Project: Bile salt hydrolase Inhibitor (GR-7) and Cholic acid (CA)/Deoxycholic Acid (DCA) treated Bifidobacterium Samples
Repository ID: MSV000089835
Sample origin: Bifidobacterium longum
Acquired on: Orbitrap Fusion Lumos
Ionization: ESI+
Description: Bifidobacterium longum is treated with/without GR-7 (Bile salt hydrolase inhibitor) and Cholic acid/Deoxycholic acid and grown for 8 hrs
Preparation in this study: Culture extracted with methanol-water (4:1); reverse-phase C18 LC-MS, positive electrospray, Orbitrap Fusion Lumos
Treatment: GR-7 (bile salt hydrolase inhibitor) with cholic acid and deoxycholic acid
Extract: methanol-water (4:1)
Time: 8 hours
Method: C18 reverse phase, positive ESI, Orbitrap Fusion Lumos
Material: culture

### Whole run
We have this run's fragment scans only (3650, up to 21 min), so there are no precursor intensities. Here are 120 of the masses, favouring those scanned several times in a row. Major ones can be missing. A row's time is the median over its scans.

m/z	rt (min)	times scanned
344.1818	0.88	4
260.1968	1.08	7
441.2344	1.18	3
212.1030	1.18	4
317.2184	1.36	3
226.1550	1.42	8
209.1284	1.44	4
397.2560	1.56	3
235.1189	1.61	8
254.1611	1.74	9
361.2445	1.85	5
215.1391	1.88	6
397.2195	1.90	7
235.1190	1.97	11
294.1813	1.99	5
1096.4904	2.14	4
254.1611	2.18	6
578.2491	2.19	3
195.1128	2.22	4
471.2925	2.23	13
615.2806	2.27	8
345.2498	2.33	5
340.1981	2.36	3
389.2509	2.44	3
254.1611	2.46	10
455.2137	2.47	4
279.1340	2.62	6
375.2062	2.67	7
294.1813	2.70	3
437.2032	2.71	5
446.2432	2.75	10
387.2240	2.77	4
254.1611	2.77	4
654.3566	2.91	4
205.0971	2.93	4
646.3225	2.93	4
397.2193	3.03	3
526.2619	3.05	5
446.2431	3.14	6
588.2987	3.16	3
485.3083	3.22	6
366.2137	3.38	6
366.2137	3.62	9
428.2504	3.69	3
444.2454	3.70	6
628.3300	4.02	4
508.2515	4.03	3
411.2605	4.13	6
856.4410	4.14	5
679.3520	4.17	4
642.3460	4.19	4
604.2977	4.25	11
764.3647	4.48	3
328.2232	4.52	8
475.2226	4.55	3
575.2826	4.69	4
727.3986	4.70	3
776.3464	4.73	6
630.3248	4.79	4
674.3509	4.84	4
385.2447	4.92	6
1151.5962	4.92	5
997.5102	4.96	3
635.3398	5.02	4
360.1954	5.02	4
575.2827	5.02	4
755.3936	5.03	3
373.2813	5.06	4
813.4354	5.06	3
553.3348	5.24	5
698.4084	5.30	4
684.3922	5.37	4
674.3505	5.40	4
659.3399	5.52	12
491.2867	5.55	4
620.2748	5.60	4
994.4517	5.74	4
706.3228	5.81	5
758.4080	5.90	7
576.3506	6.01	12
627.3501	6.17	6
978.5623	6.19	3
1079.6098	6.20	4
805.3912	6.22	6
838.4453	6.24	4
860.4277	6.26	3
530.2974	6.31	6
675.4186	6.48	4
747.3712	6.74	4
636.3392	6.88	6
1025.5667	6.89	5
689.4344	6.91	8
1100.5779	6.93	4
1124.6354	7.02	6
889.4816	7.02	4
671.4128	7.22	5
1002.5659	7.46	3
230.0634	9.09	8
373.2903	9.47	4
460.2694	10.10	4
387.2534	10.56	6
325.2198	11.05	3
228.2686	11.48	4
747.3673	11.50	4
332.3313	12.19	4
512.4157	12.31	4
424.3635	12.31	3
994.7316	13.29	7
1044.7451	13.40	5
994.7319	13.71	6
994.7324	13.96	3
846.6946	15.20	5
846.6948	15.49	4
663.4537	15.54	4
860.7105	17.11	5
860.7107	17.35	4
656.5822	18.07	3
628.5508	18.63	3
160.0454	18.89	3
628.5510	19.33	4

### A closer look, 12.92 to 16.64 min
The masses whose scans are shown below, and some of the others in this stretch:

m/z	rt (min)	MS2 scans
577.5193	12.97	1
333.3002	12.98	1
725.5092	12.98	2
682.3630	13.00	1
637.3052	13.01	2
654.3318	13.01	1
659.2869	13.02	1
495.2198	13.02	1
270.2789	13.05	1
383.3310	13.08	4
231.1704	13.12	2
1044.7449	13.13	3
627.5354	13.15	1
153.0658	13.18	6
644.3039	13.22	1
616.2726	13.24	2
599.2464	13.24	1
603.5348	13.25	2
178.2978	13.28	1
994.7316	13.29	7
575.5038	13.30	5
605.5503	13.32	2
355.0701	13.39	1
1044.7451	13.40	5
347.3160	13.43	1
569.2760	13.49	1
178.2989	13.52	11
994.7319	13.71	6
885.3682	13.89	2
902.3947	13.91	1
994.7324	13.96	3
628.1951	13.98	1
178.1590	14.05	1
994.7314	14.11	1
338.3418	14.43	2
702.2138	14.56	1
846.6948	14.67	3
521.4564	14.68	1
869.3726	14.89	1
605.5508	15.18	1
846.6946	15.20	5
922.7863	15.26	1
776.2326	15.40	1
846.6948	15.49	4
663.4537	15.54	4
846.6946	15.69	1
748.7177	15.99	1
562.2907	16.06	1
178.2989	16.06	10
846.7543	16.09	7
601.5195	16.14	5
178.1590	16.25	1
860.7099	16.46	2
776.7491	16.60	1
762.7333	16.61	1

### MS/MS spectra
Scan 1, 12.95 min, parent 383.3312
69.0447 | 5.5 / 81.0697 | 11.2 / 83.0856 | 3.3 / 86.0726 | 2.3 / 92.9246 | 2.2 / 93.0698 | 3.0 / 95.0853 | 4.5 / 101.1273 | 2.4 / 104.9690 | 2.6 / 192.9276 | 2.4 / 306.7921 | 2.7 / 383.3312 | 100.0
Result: Tentative composition C27H43O+. This scan alone may not settle the call.
Candidates, with the chance of each:
- 7alpha,25-dihydroxycholesterol, CC(CCCC(C)(C)O)C1CCC2C3C(O)C=C4CC(O)CCC4(C)C3CCC12C as [M+H-2H2O]+: 0.29
- CC(C)CCCC(C)C1CCC2C3C(C=O)=C4C=CCCC4(C)C3CCC12C as [M+H]+: 0.03
- none of these: 0.68
Peaks:
- 383.3312 precursor
- 95.0853 C7H11+
- 93.0698 C7H9+
- 83.0856 C6H11+
- 81.0697 C6H9+

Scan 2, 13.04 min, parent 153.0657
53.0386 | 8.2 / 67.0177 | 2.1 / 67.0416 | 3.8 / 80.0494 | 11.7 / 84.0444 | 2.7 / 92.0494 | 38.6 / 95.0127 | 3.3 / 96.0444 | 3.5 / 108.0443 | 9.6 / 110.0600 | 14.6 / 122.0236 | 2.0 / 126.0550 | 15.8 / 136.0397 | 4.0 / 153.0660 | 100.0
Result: [M+H]+ of C7H8N2O2; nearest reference Cn1ccc(=O)c(C(=N)O)c1, or a close isomer. Belongs to Organoheterocyclic compounds / Pyridines and derivatives.
Peaks:
- 153.0660 precursor
- 136.0397 C7H6NO2+
- 108.0443 C6H6NO+
- 95.0127 C5H3O2+
- 92.0494 C6H6N+
- 84.0444 C4H6NO+
- 80.0494 C5H6N+
- 67.0177 C4H3O+
- 53.0386 C4H5+

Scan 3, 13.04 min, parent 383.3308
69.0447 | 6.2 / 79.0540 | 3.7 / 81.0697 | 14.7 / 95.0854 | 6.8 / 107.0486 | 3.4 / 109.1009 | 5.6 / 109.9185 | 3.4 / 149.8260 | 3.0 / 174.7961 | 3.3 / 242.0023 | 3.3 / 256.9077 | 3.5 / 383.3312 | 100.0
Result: Tentative composition C27H43O+.
Candidates for C27H42O [M+H]+, with the chance of each:
- 3,5-cholestadien-7-one, CC(C)CCCC(C)C1CCC2C3C(=O)C=C4C=CCCC4(C)C3CCC12C: 0.27
- none of these: 0.73
Peaks:
- 383.3312 precursor
- 109.1009 C8H13+
- 107.0486 C7H7O+
- 95.0854 C7H11+
- 81.0697 C6H9+
- 79.0540 C6H7+

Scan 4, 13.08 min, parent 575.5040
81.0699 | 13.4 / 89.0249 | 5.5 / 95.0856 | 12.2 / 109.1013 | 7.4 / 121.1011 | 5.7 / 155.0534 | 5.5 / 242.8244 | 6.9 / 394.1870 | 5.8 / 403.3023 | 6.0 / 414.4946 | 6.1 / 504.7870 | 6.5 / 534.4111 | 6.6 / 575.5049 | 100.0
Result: Tentative composition C37H67O4+. This spectrum alone may not be enough to confirm it.

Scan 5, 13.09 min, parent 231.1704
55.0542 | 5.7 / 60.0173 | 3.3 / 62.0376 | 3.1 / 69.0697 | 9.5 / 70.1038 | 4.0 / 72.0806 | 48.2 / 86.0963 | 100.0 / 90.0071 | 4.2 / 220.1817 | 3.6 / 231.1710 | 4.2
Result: Tentatively H-Ile-Val-OH, CCC(C)C(N)C(=O)NC(C(=O)O)C(C)C or a related isomer (C11H22N2O3, [M+H]+). Class: Carboxylic acids and derivatives.
Candidates for C11H22N2O3 [M+H]+, with the chance of each:
- H-Ile-Val-OH, CCC(C)C(N)C(=O)NC(C(=O)O)C(C)C: 0.29
- Leucylvaline, CC(C)CC(N)C(=O)NC(C(=O)O)C(C)C: 0.06
- none of these: 0.65
Peaks:
- 231.1710 precursor
- 86.0963 C5H12N+
- 72.0806 C4H10N+
- 69.0697 C5H9+
- 55.0542 C4H7+

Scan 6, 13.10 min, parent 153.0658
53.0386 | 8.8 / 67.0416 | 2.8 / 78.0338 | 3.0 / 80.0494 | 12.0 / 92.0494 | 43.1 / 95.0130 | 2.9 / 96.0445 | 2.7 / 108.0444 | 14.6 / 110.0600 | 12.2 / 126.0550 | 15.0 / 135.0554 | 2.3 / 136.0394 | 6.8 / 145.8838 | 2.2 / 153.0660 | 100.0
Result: [M+H]+ of C7H8N2O2; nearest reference Cn1ccc(=O)c(C(=N)O)c1, or a close isomer. The isomer N1-Methyl-2-pyridone-5-carboxamide (Cn1cc(C(=N)O)ccc1=O) fits about as well. Compound class: Organoheterocyclic compounds > Pyridines and derivatives.
Peaks:
- 153.0660 precursor
- 136.0394 C7H6NO2+
- 108.0444 C6H6NO+
- 95.0130 C5H3O2+
- 92.0494 C6H6N+
- 80.0494 C5H6N+
- 78.0338 C5H4N+
- 53.0386 C4H5+

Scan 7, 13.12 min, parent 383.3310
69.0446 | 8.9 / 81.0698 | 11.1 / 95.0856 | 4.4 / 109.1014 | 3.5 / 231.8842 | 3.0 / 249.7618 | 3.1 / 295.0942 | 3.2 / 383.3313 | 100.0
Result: Tentative composition C27H43O+. This scan alone may not settle the call.
Candidates for C27H42O [M+H]+, with the chance of each:
- 3,5-cholestadien-7-one, CC(C)CCCC(C)C1CCC2C3C(=O)C=C4C=CCCC4(C)C3CCC12C: 0.21
- CC(C)CCCC(C)C1CCC2C3C(C=O)=C4C=CCCC4(C)C3CCC12C: 0.05
- none of these: 0.74
Peaks:
- 383.3313 precursor
- 109.1014 C8H13+
- 95.0856 C7H11+
- 81.0698 C6H9+

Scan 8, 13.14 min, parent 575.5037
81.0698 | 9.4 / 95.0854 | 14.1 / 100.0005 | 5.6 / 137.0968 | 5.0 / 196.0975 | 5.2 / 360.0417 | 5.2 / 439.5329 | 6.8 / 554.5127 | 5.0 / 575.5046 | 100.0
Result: Tentative composition C37H67O4+.
Peaks:
- 575.5046 precursor
- 137.0968 C9H13O+
- 95.0854 C7H11+
- 81.0698 C6H9+

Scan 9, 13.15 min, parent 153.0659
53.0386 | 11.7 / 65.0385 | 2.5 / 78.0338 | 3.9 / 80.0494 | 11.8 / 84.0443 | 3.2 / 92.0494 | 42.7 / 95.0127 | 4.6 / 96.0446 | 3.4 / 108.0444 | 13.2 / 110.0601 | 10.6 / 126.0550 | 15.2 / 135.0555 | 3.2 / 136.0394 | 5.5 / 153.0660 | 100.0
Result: Level 3: C7H8N2O2 | [M+H]+ | C(=N)(O)c1cn(C)ccc1=O or isomer Ambiguous: N1-Methyl-2-pyridone-5-carboxamide (Cn1cc(C(=N)O)ccc1=O) fits too. Compound class: Pyridines and derivatives.
Peaks:
- 153.0660 precursor
- 136.0394 C7H6NO2+
- 108.0444 C6H6NO+
- 95.0127 C5H3O2+
- 92.0494 C6H6N+
- 84.0443 C4H6NO+
- 80.0494 C5H6N+
- 78.0338 C5H4N+
- 53.0386 C4H5+

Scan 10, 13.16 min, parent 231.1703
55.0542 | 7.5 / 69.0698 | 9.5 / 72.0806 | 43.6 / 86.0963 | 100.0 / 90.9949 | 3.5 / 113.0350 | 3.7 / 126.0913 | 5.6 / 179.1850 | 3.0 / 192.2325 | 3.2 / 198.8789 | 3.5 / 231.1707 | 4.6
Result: Tentatively H-Ile-Val-OH, CCC(C)C(N)C(=O)NC(C(=O)O)C(C)C or a related isomer (C11H22N2O3, [M+H]+). Class: Carboxylic acids and derivatives.
Candidates for C11H22N2O3 [M+H]+, with the chance of each:
- H-Ile-Val-OH, CCC(C)C(N)C(=O)NC(C(=O)O)C(C)C: 0.28
- Leucylvaline, CC(C)CC(N)C(=O)NC(C(=O)O)C(C)C: 0.06
- none of these: 0.66
Peaks:
- 231.1707 precursor
- 126.0913 C7H12NO+
- 86.0963 C5H12N+
- 72.0806 C4H10N+
- 69.0698 C5H9+
- 55.0542 C4H7+

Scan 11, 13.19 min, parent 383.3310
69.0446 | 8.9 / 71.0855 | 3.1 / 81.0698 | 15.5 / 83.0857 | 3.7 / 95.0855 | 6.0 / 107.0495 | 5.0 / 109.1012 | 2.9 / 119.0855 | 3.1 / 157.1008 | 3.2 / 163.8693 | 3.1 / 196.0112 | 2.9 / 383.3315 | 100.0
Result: Likely formula C27H42O ([M+H]+, ion C27H43O+). Class: Steroids and steroid derivatives.
Candidates for C27H42O [M+H]+, with the chance of each:
- 3,5-cholestadien-7-one, CC(C)CCCC(C)C1CCC2C3C(=O)C=C4C=CCCC4(C)C3CCC12C: 0.27
- CC(C)CCCC(C)C1CCC2C3=CC=C4CC(=O)CCC4(C)C3CCC21C: 0.15
- none of these: 0.58
Peaks:
- 383.3315 precursor
- 157.1008 C12H13+
- 119.0855 C9H11+
- 109.1012 C8H13+
- 107.0495 C7H7O+
- 95.0855 C7H11+
- 83.0857 C6H11+
- 81.0698 C6H9+
- 71.0855 C5H11+

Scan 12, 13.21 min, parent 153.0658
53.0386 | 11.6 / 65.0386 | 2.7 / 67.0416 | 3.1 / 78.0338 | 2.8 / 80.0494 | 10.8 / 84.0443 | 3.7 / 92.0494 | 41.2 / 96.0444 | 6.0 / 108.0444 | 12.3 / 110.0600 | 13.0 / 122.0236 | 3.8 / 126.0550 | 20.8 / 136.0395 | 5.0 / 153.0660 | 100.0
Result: [M+H]+ of C7H8N2O2: N1-Methyl-2-pyridone-5-carboxamide, Cn1cc(C(N)=O)ccc1=O, or an isomer much like it. Class: Pyridines and derivatives.
Candidates for C7H8N2O2 [M+H]+, with the chance of each:
- N1-Methyl-2-pyridone-5-carboxamide, Cn1cc(C(N)=O)ccc1=O: 0.48
- none of these: 0.52
Peaks:
- 153.0660 precursor
- 136.0395 C7H6NO2+
- 126.0550 C6H8NO2+
- 122.0236 C6H4NO2+
- 110.0600 C6H8NO+
- 108.0444 C6H6NO+
- 96.0444 C5H6NO+
- 92.0494 C6H6N+
- 84.0443 C4H6NO+
- 80.0494 C5H6N+
- 78.0338 C5H4N+
- 65.0386 C5H5+
- 53.0386 C4H5+

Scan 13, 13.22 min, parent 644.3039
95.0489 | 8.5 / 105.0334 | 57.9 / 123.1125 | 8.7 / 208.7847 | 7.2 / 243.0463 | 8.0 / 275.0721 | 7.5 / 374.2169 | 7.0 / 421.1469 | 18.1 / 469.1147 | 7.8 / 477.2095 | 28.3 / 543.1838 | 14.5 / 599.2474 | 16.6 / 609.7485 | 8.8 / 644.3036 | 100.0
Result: Fragments with one fitting formula: 95.0489 C6H7O+. Ranked ion formulas (unconfirmed): C32H47NNaO11+ 0.43. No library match.

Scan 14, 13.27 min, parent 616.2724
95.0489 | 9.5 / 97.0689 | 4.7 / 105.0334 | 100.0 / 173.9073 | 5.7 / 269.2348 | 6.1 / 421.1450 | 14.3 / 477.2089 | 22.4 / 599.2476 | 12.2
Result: Likely formula C36H38O6S ([M+NH4]+, ion C36H42NO6S+).
Peaks:
- 599.2476 C36H39O6S+
- 477.2089 C29H33O4S+
- 105.0334 C7H5O+
- 95.0489 C6H7O+

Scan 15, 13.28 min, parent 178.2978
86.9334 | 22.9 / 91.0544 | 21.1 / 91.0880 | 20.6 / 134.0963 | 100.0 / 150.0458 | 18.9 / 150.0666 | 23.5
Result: No confident formula. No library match.

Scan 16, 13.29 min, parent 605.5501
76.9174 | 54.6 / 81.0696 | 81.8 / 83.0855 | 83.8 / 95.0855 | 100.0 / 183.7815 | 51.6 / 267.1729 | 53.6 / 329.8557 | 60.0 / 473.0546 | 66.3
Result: Tentative composition C39H73O4+.

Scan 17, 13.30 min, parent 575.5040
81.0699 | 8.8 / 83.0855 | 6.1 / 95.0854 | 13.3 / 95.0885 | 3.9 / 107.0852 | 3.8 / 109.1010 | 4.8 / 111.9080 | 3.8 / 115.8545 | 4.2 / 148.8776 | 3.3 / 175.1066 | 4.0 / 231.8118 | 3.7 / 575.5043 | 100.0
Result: Tentative composition C37H67O4+.
Peaks:
- 575.5043 precursor
- 109.1010 C8H13+
- 107.0852 C8H11+
- 95.0854 C7H11+
- 83.0855 C6H11+
- 81.0699 C6H9+

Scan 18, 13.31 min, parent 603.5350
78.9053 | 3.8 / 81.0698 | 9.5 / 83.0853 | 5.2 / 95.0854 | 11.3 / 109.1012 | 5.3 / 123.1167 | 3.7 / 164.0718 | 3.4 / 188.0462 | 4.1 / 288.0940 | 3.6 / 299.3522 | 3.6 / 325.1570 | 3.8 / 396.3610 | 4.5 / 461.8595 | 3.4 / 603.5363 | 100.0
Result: Tentative composition C39H71O4+.

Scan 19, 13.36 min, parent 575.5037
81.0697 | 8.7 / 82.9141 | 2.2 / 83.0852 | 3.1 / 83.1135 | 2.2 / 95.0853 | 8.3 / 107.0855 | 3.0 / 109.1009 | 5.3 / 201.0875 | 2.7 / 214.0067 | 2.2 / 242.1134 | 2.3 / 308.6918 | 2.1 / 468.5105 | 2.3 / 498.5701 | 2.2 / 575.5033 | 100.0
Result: Tentative composition C37H67O4+.
Peaks:
- 575.5033 precursor
- 109.1009 C8H13+
- 107.0855 C8H11+
- 95.0853 C7H11+
- 83.0852 C6H11+
- 81.0697 C6H9+

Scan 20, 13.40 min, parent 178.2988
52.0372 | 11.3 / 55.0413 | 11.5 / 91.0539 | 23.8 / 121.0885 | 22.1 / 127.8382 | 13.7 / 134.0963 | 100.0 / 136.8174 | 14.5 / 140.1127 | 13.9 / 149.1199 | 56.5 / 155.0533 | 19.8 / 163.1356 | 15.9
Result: No confident formula. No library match.

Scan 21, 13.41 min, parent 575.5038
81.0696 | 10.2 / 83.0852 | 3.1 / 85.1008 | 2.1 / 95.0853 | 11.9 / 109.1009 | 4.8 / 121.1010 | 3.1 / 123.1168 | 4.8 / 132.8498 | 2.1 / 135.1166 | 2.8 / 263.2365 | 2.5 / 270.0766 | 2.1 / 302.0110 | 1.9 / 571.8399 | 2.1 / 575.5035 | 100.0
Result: Tentative composition C37H67O4+. This scan alone may not settle the call.
Peaks:
- 575.5035 precursor
- 263.2365 C18H31O+
- 135.1166 C10H15+
- 123.1168 C9H15+
- 121.1010 C9H13+
- 109.1009 C8H13+
- 95.0853 C7H11+
- 85.1008 C6H13+
- 83.0852 C6H11+
- 81.0696 C6H9+

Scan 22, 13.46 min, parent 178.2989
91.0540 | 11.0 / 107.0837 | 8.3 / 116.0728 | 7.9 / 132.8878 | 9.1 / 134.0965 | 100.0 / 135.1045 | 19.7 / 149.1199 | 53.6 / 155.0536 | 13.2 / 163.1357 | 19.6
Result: No confident formula. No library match.

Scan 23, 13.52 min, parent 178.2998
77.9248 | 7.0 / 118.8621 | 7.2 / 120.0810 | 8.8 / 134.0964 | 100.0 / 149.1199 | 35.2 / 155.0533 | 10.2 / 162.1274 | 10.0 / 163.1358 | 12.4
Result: No confident formula. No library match.

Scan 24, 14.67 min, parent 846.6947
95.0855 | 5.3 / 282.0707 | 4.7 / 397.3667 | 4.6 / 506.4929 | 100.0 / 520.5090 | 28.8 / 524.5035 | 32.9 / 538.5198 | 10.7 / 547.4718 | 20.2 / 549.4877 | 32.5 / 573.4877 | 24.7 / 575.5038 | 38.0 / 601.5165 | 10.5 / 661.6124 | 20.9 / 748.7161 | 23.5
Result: Tentative composition C48H97NO8P+.
Peaks:
- 748.7161 C48H94NO4+
- 661.6124 C43H81O4+
- 549.4877 C35H65O4+
- 538.5198 C34H68NO3+
- 524.5035 C33H66NO3+
- 520.5090 C34H66NO2+
- 506.4929 C33H64NO2+
- 397.3667 C25H49O3+
- 95.0855 C7H11+

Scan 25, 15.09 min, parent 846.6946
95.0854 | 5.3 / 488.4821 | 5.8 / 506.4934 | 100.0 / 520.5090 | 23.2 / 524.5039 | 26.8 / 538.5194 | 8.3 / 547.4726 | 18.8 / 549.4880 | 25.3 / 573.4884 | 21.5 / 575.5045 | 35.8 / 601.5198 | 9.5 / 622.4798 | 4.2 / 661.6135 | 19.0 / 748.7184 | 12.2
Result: Tentative composition C48H97NO8P+.
Peaks:
- 748.7184 C48H94NO4+
- 661.6135 C43H81O4+
- 622.4798 C33H69NO7P+
- 549.4880 C35H65O4+
- 538.5194 C34H68NO3+
- 524.5039 C33H66NO3+
- 520.5090 C34H66NO2+
- 506.4934 C33H64NO2+
- 488.4821 C33H62NO+
- 95.0854 C7H11+

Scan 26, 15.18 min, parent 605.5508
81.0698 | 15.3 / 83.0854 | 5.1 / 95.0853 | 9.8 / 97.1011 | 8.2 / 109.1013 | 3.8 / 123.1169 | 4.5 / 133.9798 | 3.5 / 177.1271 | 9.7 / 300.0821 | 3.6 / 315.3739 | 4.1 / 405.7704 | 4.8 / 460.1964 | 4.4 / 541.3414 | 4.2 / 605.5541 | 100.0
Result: Ranked ion formulas (unconfirmed): C39H73O4+ 0.62. The first would be C39H72O4 as [M+H]+. Under C39H73O4+: fragments: 177.1271 C12H17O+, 123.1169 C9H15+, 109.1013 C8H13+, 97.1011 C7H13+, 95.0853 C7H11+, 83.0854 C6H11+, 81.0698 C6H9+. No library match.

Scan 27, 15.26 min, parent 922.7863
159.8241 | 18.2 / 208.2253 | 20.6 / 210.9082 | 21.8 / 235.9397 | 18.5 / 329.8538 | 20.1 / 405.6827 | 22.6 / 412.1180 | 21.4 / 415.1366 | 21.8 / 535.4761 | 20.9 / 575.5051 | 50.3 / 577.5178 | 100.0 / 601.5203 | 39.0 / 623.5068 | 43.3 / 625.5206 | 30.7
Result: Composition C59H104NO6+; not identified further.

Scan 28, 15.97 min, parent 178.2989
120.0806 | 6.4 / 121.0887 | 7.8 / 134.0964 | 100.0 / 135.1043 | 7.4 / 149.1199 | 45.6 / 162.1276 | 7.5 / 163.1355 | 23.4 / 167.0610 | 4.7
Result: No confident formula. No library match.

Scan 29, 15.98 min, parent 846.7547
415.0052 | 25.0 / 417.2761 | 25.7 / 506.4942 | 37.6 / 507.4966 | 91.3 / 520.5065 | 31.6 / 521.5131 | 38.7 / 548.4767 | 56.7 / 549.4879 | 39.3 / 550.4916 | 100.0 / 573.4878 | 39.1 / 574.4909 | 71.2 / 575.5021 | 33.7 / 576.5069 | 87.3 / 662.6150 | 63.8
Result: Composition C53H100NO6+; not identified further.

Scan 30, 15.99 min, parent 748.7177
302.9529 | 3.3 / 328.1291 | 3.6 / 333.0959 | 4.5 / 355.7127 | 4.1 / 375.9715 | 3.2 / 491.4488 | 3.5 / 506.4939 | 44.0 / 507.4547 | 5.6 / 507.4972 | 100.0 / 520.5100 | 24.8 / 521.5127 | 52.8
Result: Composition C48H94NO4+; not identified further. This scan alone may not settle the call.

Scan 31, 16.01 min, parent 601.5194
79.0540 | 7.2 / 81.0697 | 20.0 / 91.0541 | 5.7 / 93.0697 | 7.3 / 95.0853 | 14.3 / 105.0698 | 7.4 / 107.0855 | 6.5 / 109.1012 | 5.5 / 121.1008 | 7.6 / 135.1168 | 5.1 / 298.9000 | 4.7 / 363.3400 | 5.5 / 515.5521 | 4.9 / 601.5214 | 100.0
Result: Tentative composition C39H69O4+.
Peaks:
- 601.5214 precursor
- 135.1168 C10H15+
- 121.1008 C9H13+
- 109.1012 C8H13+
- 107.0855 C8H11+
- 105.0698 C8H9+
- 95.0853 C7H11+
- 93.0697 C7H9+
- 91.0541 C7H7+
- 81.0697 C6H9+
- 79.0540 C6H7+

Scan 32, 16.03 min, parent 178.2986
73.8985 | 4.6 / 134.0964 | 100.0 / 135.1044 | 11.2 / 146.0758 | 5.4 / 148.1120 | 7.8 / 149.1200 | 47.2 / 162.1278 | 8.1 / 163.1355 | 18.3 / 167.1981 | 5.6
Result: No confident formula. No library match.

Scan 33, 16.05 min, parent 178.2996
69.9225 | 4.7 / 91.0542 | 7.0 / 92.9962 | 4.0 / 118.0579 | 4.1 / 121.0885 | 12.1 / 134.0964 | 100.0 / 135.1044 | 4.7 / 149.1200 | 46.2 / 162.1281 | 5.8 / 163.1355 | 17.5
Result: No confident formula. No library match.

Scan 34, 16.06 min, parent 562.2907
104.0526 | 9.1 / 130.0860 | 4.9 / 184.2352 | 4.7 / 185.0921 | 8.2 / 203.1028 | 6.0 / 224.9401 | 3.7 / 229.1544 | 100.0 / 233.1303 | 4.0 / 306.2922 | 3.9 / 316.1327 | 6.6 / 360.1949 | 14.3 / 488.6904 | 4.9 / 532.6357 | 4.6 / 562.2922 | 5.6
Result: Likely formula C24H43N5O8S ([M+H]+, ion C24H44N5O8S+).
Peaks:
- 562.2922 precursor
- 360.1949 C16H30N3O4S+
- 316.1327 C13H22N3O4S+
- 229.1544 C11H21N2O3+
- 203.1028 C8H15N2O4+
- 185.0921 C8H13N2O3+
- 130.0860 C6H12NO2+
- 104.0526 C4H10NS+

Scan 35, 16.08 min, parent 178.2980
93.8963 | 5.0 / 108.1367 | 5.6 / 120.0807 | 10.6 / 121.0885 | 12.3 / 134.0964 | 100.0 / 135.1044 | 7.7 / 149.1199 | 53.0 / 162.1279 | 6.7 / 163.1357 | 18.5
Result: No confident formula. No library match.

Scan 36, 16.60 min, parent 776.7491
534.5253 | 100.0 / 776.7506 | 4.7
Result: Tentative composition C50H98NO4+.
Peaks:
- 776.7506 precursor
- 534.5253 C35H68NO2+

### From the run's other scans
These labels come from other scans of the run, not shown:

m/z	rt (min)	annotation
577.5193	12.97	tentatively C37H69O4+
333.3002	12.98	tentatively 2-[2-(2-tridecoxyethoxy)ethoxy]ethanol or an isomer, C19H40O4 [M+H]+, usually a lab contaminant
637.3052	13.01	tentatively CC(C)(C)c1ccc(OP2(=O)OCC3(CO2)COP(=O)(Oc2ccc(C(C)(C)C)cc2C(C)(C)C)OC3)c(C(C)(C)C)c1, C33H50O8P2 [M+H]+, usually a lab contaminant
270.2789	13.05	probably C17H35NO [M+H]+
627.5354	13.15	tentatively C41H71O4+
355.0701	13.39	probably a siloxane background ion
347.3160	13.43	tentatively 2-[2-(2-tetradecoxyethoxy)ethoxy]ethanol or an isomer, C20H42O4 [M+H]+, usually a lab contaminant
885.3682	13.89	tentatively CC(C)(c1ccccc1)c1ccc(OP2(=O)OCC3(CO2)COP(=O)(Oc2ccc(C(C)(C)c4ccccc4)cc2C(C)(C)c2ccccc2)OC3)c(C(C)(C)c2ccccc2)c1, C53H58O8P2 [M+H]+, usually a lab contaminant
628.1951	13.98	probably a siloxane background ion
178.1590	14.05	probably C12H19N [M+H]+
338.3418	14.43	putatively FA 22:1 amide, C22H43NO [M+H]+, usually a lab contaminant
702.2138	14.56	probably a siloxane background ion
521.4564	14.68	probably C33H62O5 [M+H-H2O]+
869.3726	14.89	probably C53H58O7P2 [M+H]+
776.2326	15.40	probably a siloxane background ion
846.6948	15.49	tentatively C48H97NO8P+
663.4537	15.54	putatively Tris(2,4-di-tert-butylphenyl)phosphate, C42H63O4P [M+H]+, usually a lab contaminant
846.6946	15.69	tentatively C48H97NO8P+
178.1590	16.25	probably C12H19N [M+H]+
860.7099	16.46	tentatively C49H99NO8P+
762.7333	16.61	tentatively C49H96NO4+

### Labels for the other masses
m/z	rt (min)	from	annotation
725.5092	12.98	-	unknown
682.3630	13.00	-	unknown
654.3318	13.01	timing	probably [M+NH4]+ of the molecule that gives 637.3052 (C33H50O8P2), usually a lab contaminant
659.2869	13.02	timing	probably [M+Na]+ of the molecule that gives 637.3052 (C33H50O8P2), usually a lab contaminant
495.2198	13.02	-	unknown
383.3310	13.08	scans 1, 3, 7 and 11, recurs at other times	probably C27H42O [M+H]+ (perhaps background, or a peak's tail)
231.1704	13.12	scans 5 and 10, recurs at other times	tentatively H-Ile-Val-OH or an isomer, C11H22N2O3 [M+H]+ (perhaps background, or a peak's tail)
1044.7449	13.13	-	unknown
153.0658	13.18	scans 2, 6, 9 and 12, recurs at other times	N1-Methyl-2-pyridone-5-carboxamide or an isomer, C7H8N2O2 [M+H]+ (perhaps background, or a peak's tail)
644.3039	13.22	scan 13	unknown
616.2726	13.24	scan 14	probably C36H38O6S [M+NH4]+
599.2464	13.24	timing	probably [M+H]+ of the molecule that gives 616.2726 (C36H38O6S)
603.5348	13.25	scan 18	tentatively C39H71O4+
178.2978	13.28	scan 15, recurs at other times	unknown (perhaps background, or a peak's tail)
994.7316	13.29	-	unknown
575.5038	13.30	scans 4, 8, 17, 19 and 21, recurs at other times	tentatively C37H67O4+ (perhaps background, or a peak's tail)
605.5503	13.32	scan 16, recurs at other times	tentatively C39H73O4+ (perhaps background, or a peak's tail)
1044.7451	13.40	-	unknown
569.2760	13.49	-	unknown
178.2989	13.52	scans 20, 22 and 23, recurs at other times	unknown (perhaps background, or a peak's tail)
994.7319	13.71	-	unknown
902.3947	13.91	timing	probably [M+NH4]+ of the molecule that gives 885.3682 (C53H58O8P2), usually a lab contaminant
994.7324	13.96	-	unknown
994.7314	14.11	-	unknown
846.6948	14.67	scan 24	tentatively C48H97NO8P+
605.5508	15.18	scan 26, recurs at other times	unknown (perhaps background, or a peak's tail)
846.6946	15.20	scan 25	tentatively C48H97NO8P+
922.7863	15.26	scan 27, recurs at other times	probably C59H104NO6+ (perhaps background, or a peak's tail)
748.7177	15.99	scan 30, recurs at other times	probably C48H94NO4+ (perhaps background, or a peak's tail)
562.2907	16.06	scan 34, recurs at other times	probably C24H43N5O8S [M+H]+ (perhaps background, or a peak's tail)
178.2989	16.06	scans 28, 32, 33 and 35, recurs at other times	unknown (perhaps background, or a peak's tail)
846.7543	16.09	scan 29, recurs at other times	probably C53H100NO6+ (perhaps background, or a peak's tail)
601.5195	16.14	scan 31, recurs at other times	tentatively C39H69O4+ (perhaps background, or a peak's tail)
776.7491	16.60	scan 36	tentatively C50H98NO4+

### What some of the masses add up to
- At 13.01 min, 3 masses probably come from one molecule, tentatively CC(C)(C)c1ccc(OP2(=O)OCC3(CO2)COP(=O)(Oc2ccc(C(C)(C)C)cc2C(C)(C)C)OC3)c(C(C)(C)C)c1 (C33H50O8P2), usually a lab contaminant: 637.3052 [M+H]+, 659.2869 [M+Na]+ and 654.3318 [M+NH4]+.
- At 13.24 min, 2 masses probably come from one molecule, C36H38O6S: 616.2726 [M+NH4]+ and 599.2464 [M+H]+.
- At 13.89 min, 2 masses probably come from one molecule, tentatively CC(C)(c1ccccc1)c1ccc(OP2(=O)OCC3(CO2)COP(=O)(Oc2ccc(C(C)(C)c4ccccc4)cc2C(C)(C)c2ccccc2)OC3)c(C(C)(C)c2ccccc2)c1 (C53H58O8P2), usually a lab contaminant: 885.3682 [M+H]+ and 902.3947 [M+NH4]+.